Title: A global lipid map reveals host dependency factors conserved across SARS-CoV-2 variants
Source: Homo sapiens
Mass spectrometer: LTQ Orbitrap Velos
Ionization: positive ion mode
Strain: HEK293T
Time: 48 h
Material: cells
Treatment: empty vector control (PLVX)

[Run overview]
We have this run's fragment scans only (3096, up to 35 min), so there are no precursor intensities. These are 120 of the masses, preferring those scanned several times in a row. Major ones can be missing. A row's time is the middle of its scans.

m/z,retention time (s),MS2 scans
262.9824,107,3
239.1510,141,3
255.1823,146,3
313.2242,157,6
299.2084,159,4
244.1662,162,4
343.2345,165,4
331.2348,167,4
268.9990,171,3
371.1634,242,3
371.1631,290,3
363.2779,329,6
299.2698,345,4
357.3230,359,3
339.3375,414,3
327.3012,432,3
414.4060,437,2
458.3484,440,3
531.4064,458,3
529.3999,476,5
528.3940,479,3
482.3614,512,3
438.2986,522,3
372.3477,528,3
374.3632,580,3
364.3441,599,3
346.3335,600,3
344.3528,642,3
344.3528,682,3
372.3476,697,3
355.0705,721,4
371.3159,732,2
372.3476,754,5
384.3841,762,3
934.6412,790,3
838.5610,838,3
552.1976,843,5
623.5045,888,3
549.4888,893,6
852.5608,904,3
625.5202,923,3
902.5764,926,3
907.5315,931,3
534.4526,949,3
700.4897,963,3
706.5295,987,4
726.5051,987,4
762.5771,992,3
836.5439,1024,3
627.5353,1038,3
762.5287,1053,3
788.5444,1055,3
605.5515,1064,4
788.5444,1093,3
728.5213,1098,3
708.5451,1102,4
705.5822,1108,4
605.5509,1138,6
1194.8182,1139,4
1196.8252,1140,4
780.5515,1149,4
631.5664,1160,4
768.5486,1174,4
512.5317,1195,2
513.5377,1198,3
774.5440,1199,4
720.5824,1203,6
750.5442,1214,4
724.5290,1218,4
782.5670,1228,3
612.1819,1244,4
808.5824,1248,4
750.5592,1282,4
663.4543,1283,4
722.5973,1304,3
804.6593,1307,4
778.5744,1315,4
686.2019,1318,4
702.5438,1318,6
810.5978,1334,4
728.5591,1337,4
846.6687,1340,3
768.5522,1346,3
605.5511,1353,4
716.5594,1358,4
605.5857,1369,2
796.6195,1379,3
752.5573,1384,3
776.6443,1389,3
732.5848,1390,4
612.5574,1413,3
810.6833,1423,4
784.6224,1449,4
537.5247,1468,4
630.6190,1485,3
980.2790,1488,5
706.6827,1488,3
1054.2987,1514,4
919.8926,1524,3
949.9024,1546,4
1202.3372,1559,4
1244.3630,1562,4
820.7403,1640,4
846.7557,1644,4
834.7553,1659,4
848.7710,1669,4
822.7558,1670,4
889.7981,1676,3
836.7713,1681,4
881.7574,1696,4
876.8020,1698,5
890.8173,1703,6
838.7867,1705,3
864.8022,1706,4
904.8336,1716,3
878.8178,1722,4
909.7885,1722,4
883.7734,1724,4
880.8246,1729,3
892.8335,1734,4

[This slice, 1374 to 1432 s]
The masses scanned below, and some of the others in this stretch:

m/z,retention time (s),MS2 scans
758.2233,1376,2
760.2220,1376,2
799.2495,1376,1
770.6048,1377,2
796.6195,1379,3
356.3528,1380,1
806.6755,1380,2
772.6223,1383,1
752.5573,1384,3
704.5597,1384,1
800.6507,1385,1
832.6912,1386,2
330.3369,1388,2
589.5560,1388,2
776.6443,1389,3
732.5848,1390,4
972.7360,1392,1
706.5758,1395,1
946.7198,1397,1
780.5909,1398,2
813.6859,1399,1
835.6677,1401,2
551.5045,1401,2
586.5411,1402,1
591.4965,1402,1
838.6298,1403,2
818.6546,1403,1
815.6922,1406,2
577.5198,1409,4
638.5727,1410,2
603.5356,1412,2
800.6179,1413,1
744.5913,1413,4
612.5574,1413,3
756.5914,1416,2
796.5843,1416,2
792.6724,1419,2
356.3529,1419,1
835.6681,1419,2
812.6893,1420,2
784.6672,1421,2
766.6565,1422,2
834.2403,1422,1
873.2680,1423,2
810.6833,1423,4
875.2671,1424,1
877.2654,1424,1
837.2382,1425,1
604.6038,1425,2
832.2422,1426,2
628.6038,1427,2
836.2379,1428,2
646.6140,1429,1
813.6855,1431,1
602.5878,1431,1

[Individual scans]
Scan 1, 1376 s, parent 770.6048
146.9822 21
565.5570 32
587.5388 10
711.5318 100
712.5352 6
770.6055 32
Losses from the precursor: C3H9N to 711.5318. Fragment formulas: 711.5318 C39H77NaO7P+, 565.5570 C37H73O3+. C42H86NNaO7P+; most likely C42H86NO7P as [M+Na]+. No structure assigned.

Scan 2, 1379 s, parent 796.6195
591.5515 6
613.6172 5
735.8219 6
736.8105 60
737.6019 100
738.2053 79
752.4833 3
Ion formula probably C44H88NNaO7P+. This scan alone may not settle the call. Much of the strong signal is not assigned to this ion.

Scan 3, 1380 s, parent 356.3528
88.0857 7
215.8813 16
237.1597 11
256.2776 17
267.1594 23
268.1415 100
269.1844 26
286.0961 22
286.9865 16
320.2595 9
Ion formula C22H46NO2+; adduct and structure open. Much of the strong signal is not assigned to this ion.

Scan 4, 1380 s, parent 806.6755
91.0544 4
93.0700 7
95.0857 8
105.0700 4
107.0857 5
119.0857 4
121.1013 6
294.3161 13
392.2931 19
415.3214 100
Small ions: 121.1013 C9H13+, 107.0857 C8H11+, 95.0857 C7H11+, 93.0700 C7H9+. No formula scored well. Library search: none.

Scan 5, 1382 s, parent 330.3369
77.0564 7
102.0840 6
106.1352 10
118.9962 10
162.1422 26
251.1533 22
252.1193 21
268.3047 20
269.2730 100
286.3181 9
Ion formula C20H44NO2+; adduct and structure open.

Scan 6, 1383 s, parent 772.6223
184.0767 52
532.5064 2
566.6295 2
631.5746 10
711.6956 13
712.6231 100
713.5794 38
Ion formula probably C44H87NO7P+.

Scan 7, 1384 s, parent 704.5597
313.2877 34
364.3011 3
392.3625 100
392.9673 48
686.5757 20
Ion formula probably C39H79NO7P+. This scan alone may not settle the call.

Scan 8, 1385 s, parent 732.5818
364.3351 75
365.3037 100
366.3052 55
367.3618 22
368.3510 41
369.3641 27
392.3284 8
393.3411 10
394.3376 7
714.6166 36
Ion formula probably C41H81NO7P+. The selected precursor is its M+2 isotope peak.

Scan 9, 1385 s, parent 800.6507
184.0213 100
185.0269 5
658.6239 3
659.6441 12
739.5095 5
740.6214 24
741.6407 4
Ion formula probably C46H91NO7P+. This scan alone may not settle the call. Much of the strong signal is not assigned to this ion.

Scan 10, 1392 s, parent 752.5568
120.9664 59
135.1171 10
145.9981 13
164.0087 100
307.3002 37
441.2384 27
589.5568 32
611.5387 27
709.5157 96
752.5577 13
Losses from the precursor: C2H8NO4P to 611.5387. C41H80NNaO7P+; most likely C41H80NO7P as [M+Na]+. No structure assigned. This scan alone may not settle the call.

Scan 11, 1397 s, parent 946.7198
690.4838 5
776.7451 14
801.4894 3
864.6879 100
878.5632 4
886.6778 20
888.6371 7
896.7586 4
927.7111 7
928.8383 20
Ion formula probably C52H100NO13+. This scan alone may not settle the call.

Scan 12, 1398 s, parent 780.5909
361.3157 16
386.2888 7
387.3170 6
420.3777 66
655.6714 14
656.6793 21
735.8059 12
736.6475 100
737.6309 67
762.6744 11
Ion formula probably C45H83NO7P+. Much of the strong signal is not assigned to this ion.

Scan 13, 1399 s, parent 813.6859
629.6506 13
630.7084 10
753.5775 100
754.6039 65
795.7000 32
Ion formula probably C47H94N2O6P+. This scan alone may not settle the call. Much of the strong signal is not assigned to this ion.

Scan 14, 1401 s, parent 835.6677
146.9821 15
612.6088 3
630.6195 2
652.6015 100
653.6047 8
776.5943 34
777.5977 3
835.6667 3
[M+Na]+ of SM 42:2;O2, C47H93N2O6P.

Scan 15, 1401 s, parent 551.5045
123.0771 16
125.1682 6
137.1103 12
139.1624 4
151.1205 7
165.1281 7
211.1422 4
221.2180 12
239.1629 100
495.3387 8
Ion formula C35H67O4+; adduct and structure open. This scan alone may not settle the call.

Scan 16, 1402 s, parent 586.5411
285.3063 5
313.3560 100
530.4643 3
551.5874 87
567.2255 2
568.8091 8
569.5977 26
Ion formula C35H72NO5+; adduct and structure open. This scan alone may not settle the call. Much of the strong signal is not assigned to this ion.

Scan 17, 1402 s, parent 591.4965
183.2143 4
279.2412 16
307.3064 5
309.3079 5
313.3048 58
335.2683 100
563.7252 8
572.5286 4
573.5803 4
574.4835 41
Ion formula probably C35H68NaO5+. This ion alone may not settle the call.

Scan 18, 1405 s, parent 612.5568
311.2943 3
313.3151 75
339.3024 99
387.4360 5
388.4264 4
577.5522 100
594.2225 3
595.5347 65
Ion formula probably C37H74NO5+. This scan alone may not settle the call. Much of the strong signal is not assigned to this ion.

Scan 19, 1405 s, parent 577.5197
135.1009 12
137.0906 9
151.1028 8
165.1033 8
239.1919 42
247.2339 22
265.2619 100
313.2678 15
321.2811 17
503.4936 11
Ion formula C37H69O4+; adduct and structure open. This scan alone may not settle the call. Much of the strong signal is not assigned to this ion.

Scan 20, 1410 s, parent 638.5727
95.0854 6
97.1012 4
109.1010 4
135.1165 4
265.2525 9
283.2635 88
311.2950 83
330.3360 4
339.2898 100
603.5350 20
Fragments: 603.5350 C39H71O4+, 339.2898 C21H39O3+, 311.2950 C20H39O2+, 283.2635 C18H35O2+. DG 18:1_18:1, C39H72O5, [M+NH4]+; diacylglycerol by its class-specific fragments.

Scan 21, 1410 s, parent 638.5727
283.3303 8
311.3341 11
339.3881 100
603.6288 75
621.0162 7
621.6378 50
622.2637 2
Ion formula probably C39H76NO5+. Much of the strong signal is not assigned to this ion.

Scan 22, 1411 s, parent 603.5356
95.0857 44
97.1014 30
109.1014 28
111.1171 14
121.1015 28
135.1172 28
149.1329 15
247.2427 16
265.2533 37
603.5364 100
Ion formula C39H71O4+; adduct and structure open. Class: Glycerolipids.

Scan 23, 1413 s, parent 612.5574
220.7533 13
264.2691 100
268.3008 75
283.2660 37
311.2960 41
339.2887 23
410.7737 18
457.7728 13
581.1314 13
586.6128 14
Ion formula C37H74NO5+; adduct and structure open.

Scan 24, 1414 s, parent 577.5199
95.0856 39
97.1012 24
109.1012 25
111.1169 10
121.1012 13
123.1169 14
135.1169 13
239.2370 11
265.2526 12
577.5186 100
Assigned ions: 109.1012 C8H13+, 95.0856 C7H11+. Ion formula C37H69O4+; adduct and structure open.

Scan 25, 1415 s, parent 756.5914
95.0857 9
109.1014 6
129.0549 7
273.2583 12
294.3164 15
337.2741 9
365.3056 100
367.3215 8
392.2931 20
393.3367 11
Ion formula C43H83NO7P+; adduct and structure open.

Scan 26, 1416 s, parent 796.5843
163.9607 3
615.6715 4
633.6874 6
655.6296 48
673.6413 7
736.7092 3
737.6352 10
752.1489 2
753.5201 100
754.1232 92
Ion formula probably C43H84NNaO8P+. This scan alone may not settle the call. Much of the strong signal is not assigned to this ion.

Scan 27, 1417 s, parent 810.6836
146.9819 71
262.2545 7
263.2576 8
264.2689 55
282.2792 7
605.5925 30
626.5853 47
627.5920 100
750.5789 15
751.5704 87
Fragment formulas: 627.5920 C39H79O5+, 282.2792 C18H36NO+, 264.2689 C18H34N+. Fragments are those of a hexosylceramide. Mass fits HexCer 18:1;O2/24:1, C48H91NO8, as [M+H]+. Double-bond positions are not determined.

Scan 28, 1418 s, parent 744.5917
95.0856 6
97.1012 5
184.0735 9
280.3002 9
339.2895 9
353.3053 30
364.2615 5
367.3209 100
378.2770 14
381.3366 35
Assigned ions: 381.3366 C24H45O3+, 378.2770 C19H41NO4P+, 367.3209 C23H43O3+, 353.3053 C22H41O3+. C42H83NO7P+; most likely C42H82NO7P as [M+H]+. No structure assigned.

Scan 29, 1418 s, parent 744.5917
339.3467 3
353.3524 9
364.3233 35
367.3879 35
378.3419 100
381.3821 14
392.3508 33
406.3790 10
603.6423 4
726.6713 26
Ion formula probably C42H83NO7P+. This scan alone may not settle the call.

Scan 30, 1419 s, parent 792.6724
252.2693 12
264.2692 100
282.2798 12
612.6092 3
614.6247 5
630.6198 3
Assigned product ions: 614.6247 C42H80NO+, 282.2798 C18H36NO+, 264.2692 C18H34N+, 252.2693 C17H34N+. Probably HexCer 42:2;O2, C48H91NO8, as [M+H-H2O]+.

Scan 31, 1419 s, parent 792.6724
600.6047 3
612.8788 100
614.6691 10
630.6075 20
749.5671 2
Ion formula probably C48H90NO7+. Much of the strong signal is not assigned to this ion.

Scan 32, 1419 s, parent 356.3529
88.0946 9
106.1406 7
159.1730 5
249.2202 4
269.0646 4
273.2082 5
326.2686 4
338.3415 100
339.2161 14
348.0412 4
Ion formula C22H46NO2+; adduct and structure open.

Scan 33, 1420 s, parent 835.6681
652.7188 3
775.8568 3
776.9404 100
Ion formula C47H93N2NaO6P+; adduct and structure open. This scan alone may not settle the call.

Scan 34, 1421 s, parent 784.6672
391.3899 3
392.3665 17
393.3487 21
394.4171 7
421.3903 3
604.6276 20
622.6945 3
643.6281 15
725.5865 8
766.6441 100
Ion formula probably C46H90NO8+. This scan alone may not settle the call. Much of the strong signal is not assigned to this ion.

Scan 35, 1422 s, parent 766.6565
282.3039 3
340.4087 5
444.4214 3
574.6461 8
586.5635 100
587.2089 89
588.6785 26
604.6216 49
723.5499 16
Ion formula probably C46H88NO7+.

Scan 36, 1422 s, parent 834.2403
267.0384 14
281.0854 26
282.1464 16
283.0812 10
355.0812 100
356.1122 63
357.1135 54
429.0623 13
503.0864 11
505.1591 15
Likely siloxane background ion. This scan alone may not settle the call.

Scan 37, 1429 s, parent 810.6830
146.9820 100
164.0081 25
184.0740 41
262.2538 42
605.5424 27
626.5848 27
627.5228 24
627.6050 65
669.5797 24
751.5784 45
No formula scored well. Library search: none.

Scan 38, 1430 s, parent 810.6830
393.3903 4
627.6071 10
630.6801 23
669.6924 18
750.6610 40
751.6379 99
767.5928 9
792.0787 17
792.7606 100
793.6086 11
Losses from the precursor: C2H4O2 to 750.6610. Ion formula probably C48H92NO8+. This scan alone may not settle the call.

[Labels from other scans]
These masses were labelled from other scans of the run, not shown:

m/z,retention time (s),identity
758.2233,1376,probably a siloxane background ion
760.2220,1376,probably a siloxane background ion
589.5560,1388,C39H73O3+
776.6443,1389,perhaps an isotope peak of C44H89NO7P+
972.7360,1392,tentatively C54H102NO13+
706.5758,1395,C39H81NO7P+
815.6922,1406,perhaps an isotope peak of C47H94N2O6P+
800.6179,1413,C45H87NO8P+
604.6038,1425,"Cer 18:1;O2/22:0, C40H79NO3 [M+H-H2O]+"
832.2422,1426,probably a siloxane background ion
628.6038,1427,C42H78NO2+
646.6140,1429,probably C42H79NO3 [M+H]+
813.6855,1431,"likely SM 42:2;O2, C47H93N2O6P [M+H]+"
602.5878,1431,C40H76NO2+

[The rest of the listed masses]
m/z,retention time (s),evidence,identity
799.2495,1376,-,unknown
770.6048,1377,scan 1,probably C42H86NO7P [M+Na]+
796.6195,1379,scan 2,tentatively C44H88NNaO7P+ (the spectrum may be mixed)
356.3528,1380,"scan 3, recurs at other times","probably C22H46NO2+ (the spectrum may be mixed) (perhaps background, or a peak's tail)"
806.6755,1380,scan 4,unknown
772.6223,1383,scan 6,tentatively C44H87NO7P+
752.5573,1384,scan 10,probably C41H80NO7P [M+Na]+
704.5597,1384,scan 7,tentatively C39H79NO7P+
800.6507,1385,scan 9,tentatively C46H91NO7P+ (the spectrum may be mixed)
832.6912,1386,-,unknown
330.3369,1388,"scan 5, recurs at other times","probably C20H44NO2+ (perhaps background, or a peak's tail)"
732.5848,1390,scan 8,perhaps an isotope peak of C41H81NO7P+
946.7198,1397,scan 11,tentatively C52H100NO13+
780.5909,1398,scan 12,tentatively C45H83NO7P+ (the spectrum may be mixed)
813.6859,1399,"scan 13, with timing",probably [M+H]+ of the molecule that gives 835.6677 (SM 42:2;O2)
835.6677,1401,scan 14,"SM 42:2;O2, C47H93N2O6P [M+Na]+"
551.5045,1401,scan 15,probably C35H67O4+
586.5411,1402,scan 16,probably C35H72NO5+ (the spectrum may be mixed)
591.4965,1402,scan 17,tentatively C35H68NaO5+
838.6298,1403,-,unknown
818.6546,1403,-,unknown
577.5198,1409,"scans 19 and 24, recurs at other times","probably C37H69O4+ (the spectrum may be mixed) (perhaps background, or a peak's tail)"
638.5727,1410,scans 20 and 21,"DG 18:1_18:1, C39H72O5 [M+NH4]+"
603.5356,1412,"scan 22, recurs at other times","C39H71O4+ (perhaps background, or a peak's tail)"
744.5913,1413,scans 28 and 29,probably C42H82NO7P [M+H]+
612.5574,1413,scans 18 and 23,tentatively C37H74NO5+ (the spectrum may be mixed)
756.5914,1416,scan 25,C43H83NO7P+
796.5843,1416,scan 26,tentatively C43H84NNaO8P+ (the spectrum may be mixed)
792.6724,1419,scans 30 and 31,"likely HexCer 42:2;O2, C48H91NO8 [M+H-H2O]+"
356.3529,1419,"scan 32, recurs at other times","C22H46NO2+ (perhaps background, or a peak's tail)"
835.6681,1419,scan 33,probably C47H93N2NaO6P+
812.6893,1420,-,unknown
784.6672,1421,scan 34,tentatively C46H90NO8+ (the spectrum may be mixed)
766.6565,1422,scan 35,tentatively C46H88NO7+
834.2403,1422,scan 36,probably a siloxane background ion
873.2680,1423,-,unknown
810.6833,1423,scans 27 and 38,"HexCer 18:1;O2/24:1, C48H91NO8 [M+H]+"
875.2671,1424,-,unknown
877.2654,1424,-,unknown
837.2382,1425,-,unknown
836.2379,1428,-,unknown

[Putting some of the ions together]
- At 1401 s, 2 masses probably come from one molecule, SM 42:2;O2 (C47H93N2O6P): 835.6677 [M+Na]+ and 813.6859 [M+H]+.